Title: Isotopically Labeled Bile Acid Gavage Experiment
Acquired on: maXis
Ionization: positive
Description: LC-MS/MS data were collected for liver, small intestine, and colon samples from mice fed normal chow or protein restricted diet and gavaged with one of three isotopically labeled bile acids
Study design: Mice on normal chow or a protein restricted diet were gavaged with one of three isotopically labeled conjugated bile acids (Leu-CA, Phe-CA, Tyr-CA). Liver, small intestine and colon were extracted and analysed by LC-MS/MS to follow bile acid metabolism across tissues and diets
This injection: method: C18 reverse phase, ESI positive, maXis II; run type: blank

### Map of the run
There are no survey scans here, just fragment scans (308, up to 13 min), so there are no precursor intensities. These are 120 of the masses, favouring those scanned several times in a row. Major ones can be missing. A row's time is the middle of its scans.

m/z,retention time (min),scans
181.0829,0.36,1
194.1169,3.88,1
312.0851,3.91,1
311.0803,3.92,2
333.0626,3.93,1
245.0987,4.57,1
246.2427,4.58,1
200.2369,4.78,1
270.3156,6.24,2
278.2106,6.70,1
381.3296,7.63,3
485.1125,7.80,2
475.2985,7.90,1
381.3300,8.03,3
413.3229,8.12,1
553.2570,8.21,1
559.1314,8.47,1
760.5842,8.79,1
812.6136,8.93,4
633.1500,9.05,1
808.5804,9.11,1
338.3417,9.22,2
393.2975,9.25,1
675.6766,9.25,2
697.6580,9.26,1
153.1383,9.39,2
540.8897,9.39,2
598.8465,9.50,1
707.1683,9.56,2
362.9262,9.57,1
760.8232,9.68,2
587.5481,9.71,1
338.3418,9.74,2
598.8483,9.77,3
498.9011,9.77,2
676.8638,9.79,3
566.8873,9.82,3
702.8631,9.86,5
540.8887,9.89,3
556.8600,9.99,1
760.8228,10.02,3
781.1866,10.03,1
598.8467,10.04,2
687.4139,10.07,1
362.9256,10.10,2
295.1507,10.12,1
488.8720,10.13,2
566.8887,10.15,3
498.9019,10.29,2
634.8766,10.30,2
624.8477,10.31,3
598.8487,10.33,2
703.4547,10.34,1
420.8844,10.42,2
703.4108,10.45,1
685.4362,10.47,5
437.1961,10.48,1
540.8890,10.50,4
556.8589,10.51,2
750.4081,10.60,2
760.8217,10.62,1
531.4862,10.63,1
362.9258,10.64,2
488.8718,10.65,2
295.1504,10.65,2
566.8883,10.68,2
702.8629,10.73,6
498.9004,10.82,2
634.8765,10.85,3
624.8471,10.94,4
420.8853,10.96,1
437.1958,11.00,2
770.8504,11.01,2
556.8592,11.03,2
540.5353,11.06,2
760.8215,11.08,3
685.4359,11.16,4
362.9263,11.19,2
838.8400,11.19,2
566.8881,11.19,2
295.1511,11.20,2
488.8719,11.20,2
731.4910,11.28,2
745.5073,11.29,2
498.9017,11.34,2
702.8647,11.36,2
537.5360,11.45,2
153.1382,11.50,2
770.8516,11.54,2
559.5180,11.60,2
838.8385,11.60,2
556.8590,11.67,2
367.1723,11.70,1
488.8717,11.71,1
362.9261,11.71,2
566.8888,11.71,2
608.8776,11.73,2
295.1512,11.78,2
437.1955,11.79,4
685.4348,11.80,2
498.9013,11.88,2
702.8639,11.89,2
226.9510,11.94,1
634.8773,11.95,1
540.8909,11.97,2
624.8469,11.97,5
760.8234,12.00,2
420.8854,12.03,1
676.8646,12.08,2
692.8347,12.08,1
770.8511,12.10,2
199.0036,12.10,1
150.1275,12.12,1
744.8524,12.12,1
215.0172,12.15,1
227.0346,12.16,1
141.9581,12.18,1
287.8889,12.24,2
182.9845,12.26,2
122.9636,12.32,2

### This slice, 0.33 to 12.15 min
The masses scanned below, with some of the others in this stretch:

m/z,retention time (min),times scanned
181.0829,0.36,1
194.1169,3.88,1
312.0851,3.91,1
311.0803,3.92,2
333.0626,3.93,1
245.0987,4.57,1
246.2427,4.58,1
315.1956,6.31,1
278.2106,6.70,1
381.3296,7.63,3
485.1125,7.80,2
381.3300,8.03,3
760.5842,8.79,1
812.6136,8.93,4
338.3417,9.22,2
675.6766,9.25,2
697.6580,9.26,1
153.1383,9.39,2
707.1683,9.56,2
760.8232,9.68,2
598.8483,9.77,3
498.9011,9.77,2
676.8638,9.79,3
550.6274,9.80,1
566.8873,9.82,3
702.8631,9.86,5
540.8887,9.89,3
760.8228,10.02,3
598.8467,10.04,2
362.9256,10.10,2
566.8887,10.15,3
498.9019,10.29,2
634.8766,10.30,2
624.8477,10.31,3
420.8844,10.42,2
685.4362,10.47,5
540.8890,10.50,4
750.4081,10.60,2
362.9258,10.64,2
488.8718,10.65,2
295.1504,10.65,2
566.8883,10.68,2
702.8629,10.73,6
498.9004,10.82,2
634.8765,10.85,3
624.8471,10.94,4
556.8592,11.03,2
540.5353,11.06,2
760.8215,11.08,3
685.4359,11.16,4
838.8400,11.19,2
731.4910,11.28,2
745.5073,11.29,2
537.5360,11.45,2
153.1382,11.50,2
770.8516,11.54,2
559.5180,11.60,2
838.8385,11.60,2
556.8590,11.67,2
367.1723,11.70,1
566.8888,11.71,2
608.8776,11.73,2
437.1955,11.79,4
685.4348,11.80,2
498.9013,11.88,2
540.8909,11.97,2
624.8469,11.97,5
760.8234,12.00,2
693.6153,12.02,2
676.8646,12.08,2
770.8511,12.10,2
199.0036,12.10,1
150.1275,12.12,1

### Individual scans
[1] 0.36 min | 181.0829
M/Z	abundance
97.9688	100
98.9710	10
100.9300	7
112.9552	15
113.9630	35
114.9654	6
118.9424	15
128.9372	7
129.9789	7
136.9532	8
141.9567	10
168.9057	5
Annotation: Likely inorganic or metal-containing ion. (p = 0.80)

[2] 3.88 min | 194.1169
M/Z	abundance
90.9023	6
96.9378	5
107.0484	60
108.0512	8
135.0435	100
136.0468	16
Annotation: Ion formula C11H16NO2+; adduct and structure open. (p = 1.00).
Peaks:
m/z 135.0435 C8H7O2+
m/z 107.0484 C7H7O+
Ranked candidates:
0.14 (4-carboxyphenyl)methyl-trimethylazanium, C[N+](C)(C)Cc1ccc(C(=O)O)cc1 as [M]+
0.03 2-phenyl-2-(trimethylazaniumyl)acetate, C[N+](C)(C)C(C(=O)[O-])c1ccccc1 as [M+H]+
0.03 C[N+](C)(C)CC(=O)c1ccc(O)cc1 as [M]+ (in silico)
0.80 not listed

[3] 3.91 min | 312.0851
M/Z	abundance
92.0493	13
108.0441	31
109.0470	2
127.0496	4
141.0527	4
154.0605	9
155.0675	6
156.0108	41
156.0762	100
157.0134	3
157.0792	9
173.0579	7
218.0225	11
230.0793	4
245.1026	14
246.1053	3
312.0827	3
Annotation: [M+H]+ of C12H14N4O4S; best candidate, uncertain: Sulfadimethoxine, COc1cc(NS(=O)(=O)c2ccc(N)cc2)nc(OC)n1. (p = 0.65) Likely class: Benzene and substituted derivatives. The selected precursor is its M+1 isotope peak.

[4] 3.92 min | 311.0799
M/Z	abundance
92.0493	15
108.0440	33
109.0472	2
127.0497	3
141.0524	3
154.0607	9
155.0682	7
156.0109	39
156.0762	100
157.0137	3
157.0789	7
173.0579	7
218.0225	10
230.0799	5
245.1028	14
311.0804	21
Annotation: [M+H]+ of C12H14N4O4S, probably Sulfadimethoxine, COc1cc(NS(=O)(=O)c2ccc(N)cc2)nc(OC)n1. (p = 0.79).
Peaks:
m/z 311.0804 precursor
m/z 245.1028 C12H13N4O2+
m/z 218.0225 C6H8N3O4S+ (*S(=O)(=O)Nc1cc(OC)nc(OC)n1)
m/z 156.0762 C6H10N3O2+ (*Nc1cc(OC)nc(OC)n1)
m/z 156.0109 C6H6NO2S+ (*S(=O)(=O)c1ccc(N)cc1)
m/z 154.0607 C6H8N3O2+ (*Nc1cc(OC)nc(OC)n1)
m/z 108.0440 C6H6NO+
m/z 92.0493 C6H6N+ (*c1ccc(N)cc1)
Ranked candidates for C12H14N4O4S [M+H]+:
0.79 Sulfadimethoxine, COc1cc(NS(=O)(=O)c2ccc(N)cc2)nc(OC)n1
0.09 sulphamoprine, COc1cc(OC)nc(NS(=O)(=O)c2ccc(N)cc2)n1
0.05 Sulfadoxine, COc1ncnc(NS(=O)(=O)c2ccc(N)cc2)c1OC
0.07 not listed

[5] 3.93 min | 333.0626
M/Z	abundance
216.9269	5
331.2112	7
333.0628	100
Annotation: Appears at about the same time as scan 4, and together they fit one molecule, C12H14N4O4S, as [M+H]+ there and [M+Na]+ here. So this ion is probably C12H14N4NaO4S+.

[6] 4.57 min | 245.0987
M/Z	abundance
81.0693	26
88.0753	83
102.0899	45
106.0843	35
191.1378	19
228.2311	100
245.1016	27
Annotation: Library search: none. No formula scored well.

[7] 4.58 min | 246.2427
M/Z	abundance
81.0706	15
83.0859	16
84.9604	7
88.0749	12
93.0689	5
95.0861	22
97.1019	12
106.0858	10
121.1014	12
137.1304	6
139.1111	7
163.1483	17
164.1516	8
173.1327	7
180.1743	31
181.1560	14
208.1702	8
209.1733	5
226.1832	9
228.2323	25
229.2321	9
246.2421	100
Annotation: Ion formula C14H32NO2+; adduct and structure open. (p = 1.00).
Peaks:
m/z 246.2421 precursor
m/z 228.2323 C14H30NO+
m/z 180.1743 C12H22N+
m/z 121.1014 C9H13+
m/z 97.1019 C7H13+
m/z 95.0861 C7H11+
m/z 93.0689 C7H9+
m/z 83.0859 C6H11+
m/z 81.0706 C6H9+

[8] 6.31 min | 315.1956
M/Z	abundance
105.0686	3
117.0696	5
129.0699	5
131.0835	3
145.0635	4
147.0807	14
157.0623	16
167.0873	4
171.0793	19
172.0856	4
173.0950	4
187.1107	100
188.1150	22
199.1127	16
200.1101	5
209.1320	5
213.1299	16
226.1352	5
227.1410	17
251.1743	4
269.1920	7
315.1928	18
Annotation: Ion formula probably C20H27O3+. The call may need more than this one scan. (p = 0.79).
Peaks:
m/z 315.1928 precursor
m/z 209.1320 C16H17+
m/z 187.1107 C13H15O+
m/z 173.0950 C12H13O+
m/z 171.0793 C12H11O+
m/z 147.0807 C10H11O+
m/z 145.0635 C10H9O+
m/z 129.0699 C10H9+
m/z 117.0696 C9H9+
Ranked candidates for C20H28O4 [M+H-H2O]+:
0.41 CC(C)(O)c1ccc2c(c1)C(O)CC1C(C)(C(=O)O)CCCC21C
0.07 CC(C)(O)c1ccc2c(c1)CCC1C(C)(C(=O)O)CCC(O)C21C
0.52 not listed

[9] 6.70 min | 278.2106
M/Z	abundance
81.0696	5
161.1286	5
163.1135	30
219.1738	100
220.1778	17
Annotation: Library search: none. Tentative formulas, best first: C17H28NO2+ 0.15.

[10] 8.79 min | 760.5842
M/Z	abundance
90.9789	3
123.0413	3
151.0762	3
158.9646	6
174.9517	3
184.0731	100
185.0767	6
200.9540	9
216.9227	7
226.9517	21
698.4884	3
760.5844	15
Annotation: PC 34:1, C42H82NO8P, [M+H]+; phosphatidylcholine by its class-specific fragments. Only the total of carbons and double bonds is known.
Peaks:
m/z 760.5844 precursor
m/z 184.0731 C5H15NO4P+

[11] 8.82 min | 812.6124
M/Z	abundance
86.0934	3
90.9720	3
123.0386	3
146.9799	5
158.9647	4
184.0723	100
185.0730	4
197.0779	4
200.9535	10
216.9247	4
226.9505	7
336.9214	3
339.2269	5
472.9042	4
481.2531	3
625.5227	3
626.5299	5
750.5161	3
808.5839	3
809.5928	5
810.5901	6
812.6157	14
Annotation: Likely the lipid PC 38:3 (C46H86NO8P, [M+H]+). (p = 0.72).
Peaks:
m/z 812.6157 precursor
m/z 339.2269 C16H36O5P+
m/z 184.0723 C5H15NO4P+

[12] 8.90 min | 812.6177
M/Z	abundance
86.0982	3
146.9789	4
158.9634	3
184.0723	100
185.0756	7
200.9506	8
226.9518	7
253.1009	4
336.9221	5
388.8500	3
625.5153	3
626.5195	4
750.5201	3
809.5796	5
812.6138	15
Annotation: Lipid PC 38:3 (C46H86NO8P, [M+H]+); chains and positions are not fixed. (p = 1.00).
Peaks:
m/z 812.6138 precursor
m/z 253.1009 C20H13+
m/z 184.0723 C5H15NO4P+

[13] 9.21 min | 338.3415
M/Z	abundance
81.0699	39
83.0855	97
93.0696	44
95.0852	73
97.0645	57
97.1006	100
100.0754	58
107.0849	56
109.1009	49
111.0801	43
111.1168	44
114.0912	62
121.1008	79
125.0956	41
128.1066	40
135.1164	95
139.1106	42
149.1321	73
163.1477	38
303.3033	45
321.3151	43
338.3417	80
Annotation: Ion formula C22H44NO+; adduct and structure open. (p = 1.00). Likely class: Fatty Acyls.
Peaks:
m/z 338.3417 precursor
m/z 321.3151 C22H41O+
m/z 303.3033 C22H39+
m/z 163.1477 C12H19+
m/z 149.1321 C11H17+
m/z 139.1106 C9H15O+
m/z 135.1164 C10H15+
m/z 128.1066 C7H14NO+
m/z 125.0956 C8H13O+
m/z 121.1008 C9H13+
m/z 114.0912 C6H12NO+
m/z 111.1168 C8H15+
m/z 111.0801 C7H11O+
m/z 109.1009 C8H13+
m/z 107.0849 C8H11+
m/z 100.0754 C5H10NO+
m/z 97.1006 C7H13+
m/z 97.0645 C6H9O+
m/z 95.0852 C7H11+
m/z 93.0696 C7H9+
m/z 83.0855 C6H11+
m/z 81.0699 C6H9+

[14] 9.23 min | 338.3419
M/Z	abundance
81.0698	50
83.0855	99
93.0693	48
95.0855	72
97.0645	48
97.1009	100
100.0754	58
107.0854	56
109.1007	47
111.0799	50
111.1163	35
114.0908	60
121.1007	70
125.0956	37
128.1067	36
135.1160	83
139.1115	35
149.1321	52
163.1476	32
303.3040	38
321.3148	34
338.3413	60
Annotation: Ion formula C22H44NO+; adduct and structure open. (p = 1.00).
Peaks:
m/z 338.3413 precursor
m/z 321.3148 C22H41O+
m/z 303.3040 C22H39+
m/z 163.1476 C12H19+
m/z 149.1321 C11H17+
m/z 139.1115 C9H15O+
m/z 135.1160 C10H15+
m/z 128.1067 C7H14NO+
m/z 125.0956 C8H13O+
m/z 121.1007 C9H13+
m/z 114.0908 C6H12NO+
m/z 111.1163 C8H15+
m/z 111.0799 C7H11O+
m/z 109.1007 C8H13+
m/z 107.0854 C8H11+
m/z 100.0754 C5H10NO+
m/z 97.1009 C7H13+
m/z 97.0645 C6H9O+
m/z 95.0855 C7H11+
m/z 93.0693 C7H9+
m/z 83.0855 C6H11+
m/z 81.0698 C6H9+

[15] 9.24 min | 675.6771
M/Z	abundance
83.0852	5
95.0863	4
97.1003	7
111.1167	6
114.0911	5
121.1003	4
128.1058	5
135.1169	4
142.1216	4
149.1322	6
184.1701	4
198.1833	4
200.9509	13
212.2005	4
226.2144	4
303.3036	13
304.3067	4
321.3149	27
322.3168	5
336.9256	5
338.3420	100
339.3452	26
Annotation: Ion formula C44H87N2O2+; adduct and structure open. (p = 0.99).
Peaks:
m/z 338.3420 C22H44NO+
m/z 321.3149 C22H41O+
m/z 303.3036 C22H39+
m/z 184.1701 C11H22NO+
m/z 149.1322 C11H17+
m/z 135.1169 C10H15+
m/z 128.1058 C7H14NO+
m/z 121.1003 C9H13+
m/z 114.0911 C6H12NO+
m/z 111.1167 C8H15+
m/z 97.1003 C7H13+
m/z 83.0852 C6H11+

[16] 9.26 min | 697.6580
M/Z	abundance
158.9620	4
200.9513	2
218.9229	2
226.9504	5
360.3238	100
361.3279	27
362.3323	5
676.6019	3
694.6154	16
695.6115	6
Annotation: Ion formula C44H86N2NaO2+; adduct and structure open. (p = 0.99)

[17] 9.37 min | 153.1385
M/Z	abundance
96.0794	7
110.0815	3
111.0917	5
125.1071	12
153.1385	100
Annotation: Ion formula C9H17N2+; adduct and structure open. (p = 0.99). Likely class: Azepanes.
Peaks:
m/z 153.1385 precursor
m/z 125.1071 C7H13N2+
m/z 111.0917 C6H11N2+

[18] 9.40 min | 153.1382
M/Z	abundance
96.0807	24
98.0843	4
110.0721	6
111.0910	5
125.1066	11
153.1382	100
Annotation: Ion formula C9H17N2+; adduct and structure open. (p = 1.00). Likely class: Azepanes.
Peaks:
m/z 153.1382 precursor
m/z 125.1066 C7H13N2+
m/z 111.0910 C6H11N2+
m/z 96.0807 C6H10N+

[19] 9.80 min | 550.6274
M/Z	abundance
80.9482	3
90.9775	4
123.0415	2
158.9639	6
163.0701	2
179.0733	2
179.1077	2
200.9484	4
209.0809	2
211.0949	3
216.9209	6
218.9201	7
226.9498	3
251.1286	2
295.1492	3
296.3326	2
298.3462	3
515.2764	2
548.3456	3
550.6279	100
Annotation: Likely inorganic or metal-containing ion. (p = 0.80)

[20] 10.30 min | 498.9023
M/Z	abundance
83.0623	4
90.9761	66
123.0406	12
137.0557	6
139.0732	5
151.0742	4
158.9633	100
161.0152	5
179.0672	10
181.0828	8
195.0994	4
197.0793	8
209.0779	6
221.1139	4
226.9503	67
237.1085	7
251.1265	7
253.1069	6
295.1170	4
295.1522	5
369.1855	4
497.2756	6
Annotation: Likely salt cluster ion. (p = 0.64)

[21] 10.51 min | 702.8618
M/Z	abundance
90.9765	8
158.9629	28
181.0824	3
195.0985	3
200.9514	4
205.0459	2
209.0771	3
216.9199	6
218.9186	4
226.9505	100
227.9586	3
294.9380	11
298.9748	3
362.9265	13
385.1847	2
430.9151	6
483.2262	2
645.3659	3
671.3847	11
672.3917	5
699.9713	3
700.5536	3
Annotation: Likely salt cluster ion. This scan alone may not settle the call. (p = 0.77)

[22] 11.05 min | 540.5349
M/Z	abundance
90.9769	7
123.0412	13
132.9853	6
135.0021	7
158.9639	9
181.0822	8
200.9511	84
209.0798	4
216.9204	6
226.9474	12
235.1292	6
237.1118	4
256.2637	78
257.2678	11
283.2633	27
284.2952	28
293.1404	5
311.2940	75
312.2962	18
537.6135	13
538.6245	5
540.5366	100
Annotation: Ion formula probably C34H70NO3+. The call may need more than this one scan. (p = 0.74).
Peaks:
m/z 540.5366 precursor
m/z 311.2940 C20H39O2+
m/z 284.2952 C18H38NO+
m/z 283.2633 C18H35O2+
m/z 256.2637 C16H34NO+

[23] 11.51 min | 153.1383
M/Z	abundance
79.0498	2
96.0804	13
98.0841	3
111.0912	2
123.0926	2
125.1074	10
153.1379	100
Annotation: Ion formula C9H17N2+; adduct and structure open. (p = 1.00).
Peaks:
m/z 153.1379 precursor
m/z 125.1074 C7H13N2+
m/z 111.0912 C6H11N2+
m/z 96.0804 C6H10N+

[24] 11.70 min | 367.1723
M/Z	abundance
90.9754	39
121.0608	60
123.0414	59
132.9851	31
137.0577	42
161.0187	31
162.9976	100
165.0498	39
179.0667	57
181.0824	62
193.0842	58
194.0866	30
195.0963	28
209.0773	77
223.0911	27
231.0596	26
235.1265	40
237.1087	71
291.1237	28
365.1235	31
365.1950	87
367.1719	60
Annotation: Ion formula probably C17H28NaO7+. The call may need more than this one scan.

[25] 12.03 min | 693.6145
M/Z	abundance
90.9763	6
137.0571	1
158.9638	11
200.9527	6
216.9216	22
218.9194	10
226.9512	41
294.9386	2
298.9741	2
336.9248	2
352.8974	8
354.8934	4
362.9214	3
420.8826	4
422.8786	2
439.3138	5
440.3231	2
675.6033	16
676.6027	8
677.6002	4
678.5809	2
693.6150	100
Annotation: Likely inorganic or metal-containing ion. (p = 0.80)

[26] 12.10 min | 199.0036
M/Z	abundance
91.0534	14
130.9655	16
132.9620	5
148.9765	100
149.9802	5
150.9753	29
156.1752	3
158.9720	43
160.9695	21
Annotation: Likely inorganic or metal-containing ion. (p = 0.80)

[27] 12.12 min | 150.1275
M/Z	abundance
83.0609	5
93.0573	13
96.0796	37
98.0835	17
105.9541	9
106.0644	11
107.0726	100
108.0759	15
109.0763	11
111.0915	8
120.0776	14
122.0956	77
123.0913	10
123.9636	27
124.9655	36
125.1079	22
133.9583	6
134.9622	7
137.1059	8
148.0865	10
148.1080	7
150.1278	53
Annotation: Ion formula probably C10H16N+. The call may need more than this one scan. (p = 0.82).
Peaks:
m/z 150.1278 precursor
m/z 122.0956 C8H12N+
m/z 107.0726 C7H9N+•
m/z 106.0644 C7H8N+
m/z 96.0796 C6H10N+
m/z 93.0573 C6H7N+•

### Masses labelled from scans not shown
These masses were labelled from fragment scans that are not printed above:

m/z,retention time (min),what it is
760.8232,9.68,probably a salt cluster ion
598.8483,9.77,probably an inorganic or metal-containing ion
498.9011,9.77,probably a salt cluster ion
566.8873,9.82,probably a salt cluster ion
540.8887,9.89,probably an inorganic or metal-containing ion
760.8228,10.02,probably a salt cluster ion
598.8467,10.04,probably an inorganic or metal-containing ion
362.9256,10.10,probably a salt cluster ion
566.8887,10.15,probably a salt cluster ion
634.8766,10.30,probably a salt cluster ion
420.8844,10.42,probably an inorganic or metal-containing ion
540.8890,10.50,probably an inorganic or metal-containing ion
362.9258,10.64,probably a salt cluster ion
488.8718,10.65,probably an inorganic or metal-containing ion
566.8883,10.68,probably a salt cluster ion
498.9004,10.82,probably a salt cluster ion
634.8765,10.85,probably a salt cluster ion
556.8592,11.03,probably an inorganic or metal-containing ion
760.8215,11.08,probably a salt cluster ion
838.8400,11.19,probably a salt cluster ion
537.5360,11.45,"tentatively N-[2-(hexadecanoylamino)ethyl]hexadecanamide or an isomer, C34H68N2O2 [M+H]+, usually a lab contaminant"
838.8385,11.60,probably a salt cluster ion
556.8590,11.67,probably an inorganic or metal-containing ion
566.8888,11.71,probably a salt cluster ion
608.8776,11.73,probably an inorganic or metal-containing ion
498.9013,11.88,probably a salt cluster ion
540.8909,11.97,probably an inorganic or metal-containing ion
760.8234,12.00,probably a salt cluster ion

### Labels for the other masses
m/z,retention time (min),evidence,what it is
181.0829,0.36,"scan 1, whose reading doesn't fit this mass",not assigned
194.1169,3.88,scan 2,C11H16NO2+
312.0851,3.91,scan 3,perhaps an isotope peak of C12H15N4O4S+
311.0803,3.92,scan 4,"likely Sulfadimethoxine, C12H14N4O4S [M+H]+, often an added standard"
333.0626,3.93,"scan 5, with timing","probably [M+Na]+ of the molecule that gives 311.0803 (likely Sulfadimethoxine), often an added standard"
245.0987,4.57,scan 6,not assigned
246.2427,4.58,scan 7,C14H32NO2+
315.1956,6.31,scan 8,tentatively C20H27O3+
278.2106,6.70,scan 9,not assigned
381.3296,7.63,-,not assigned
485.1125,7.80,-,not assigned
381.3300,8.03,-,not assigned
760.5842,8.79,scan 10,"PC 34:1, C42H82NO8P [M+H]+"
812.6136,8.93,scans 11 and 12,"likely PC 38:3, C46H86NO8P [M+H]+"
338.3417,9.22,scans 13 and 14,C22H44NO+
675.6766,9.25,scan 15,C44H87N2O2+
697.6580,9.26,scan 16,C44H86N2NaO2+
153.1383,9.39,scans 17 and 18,C9H17N2+
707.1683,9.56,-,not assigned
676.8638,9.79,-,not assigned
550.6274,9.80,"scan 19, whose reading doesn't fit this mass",not assigned
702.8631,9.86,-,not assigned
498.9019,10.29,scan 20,probably a salt cluster ion
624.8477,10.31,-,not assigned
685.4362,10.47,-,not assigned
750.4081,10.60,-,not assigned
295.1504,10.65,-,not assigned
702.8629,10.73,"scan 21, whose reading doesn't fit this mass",not assigned
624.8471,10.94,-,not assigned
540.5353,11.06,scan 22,tentatively C34H70NO3+
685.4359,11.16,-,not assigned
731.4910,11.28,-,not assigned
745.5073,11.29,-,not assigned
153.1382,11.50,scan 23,C9H17N2+
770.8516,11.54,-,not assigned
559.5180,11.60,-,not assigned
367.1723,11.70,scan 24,tentatively C17H28NaO7+
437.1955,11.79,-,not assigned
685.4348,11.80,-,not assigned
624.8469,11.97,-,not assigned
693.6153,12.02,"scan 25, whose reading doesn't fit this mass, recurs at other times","not assigned (perhaps background, or a peak's tail)"
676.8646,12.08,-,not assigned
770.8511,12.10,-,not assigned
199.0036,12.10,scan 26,probably an inorganic or metal-containing ion
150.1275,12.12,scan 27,tentatively C10H16N+

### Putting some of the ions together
- At 3.92 min, 2 masses probably come from one molecule, likely Sulfadimethoxine (C12H14N4O4S), often an added standard: 311.0803 [M+H]+ and 333.0626 [M+Na]+.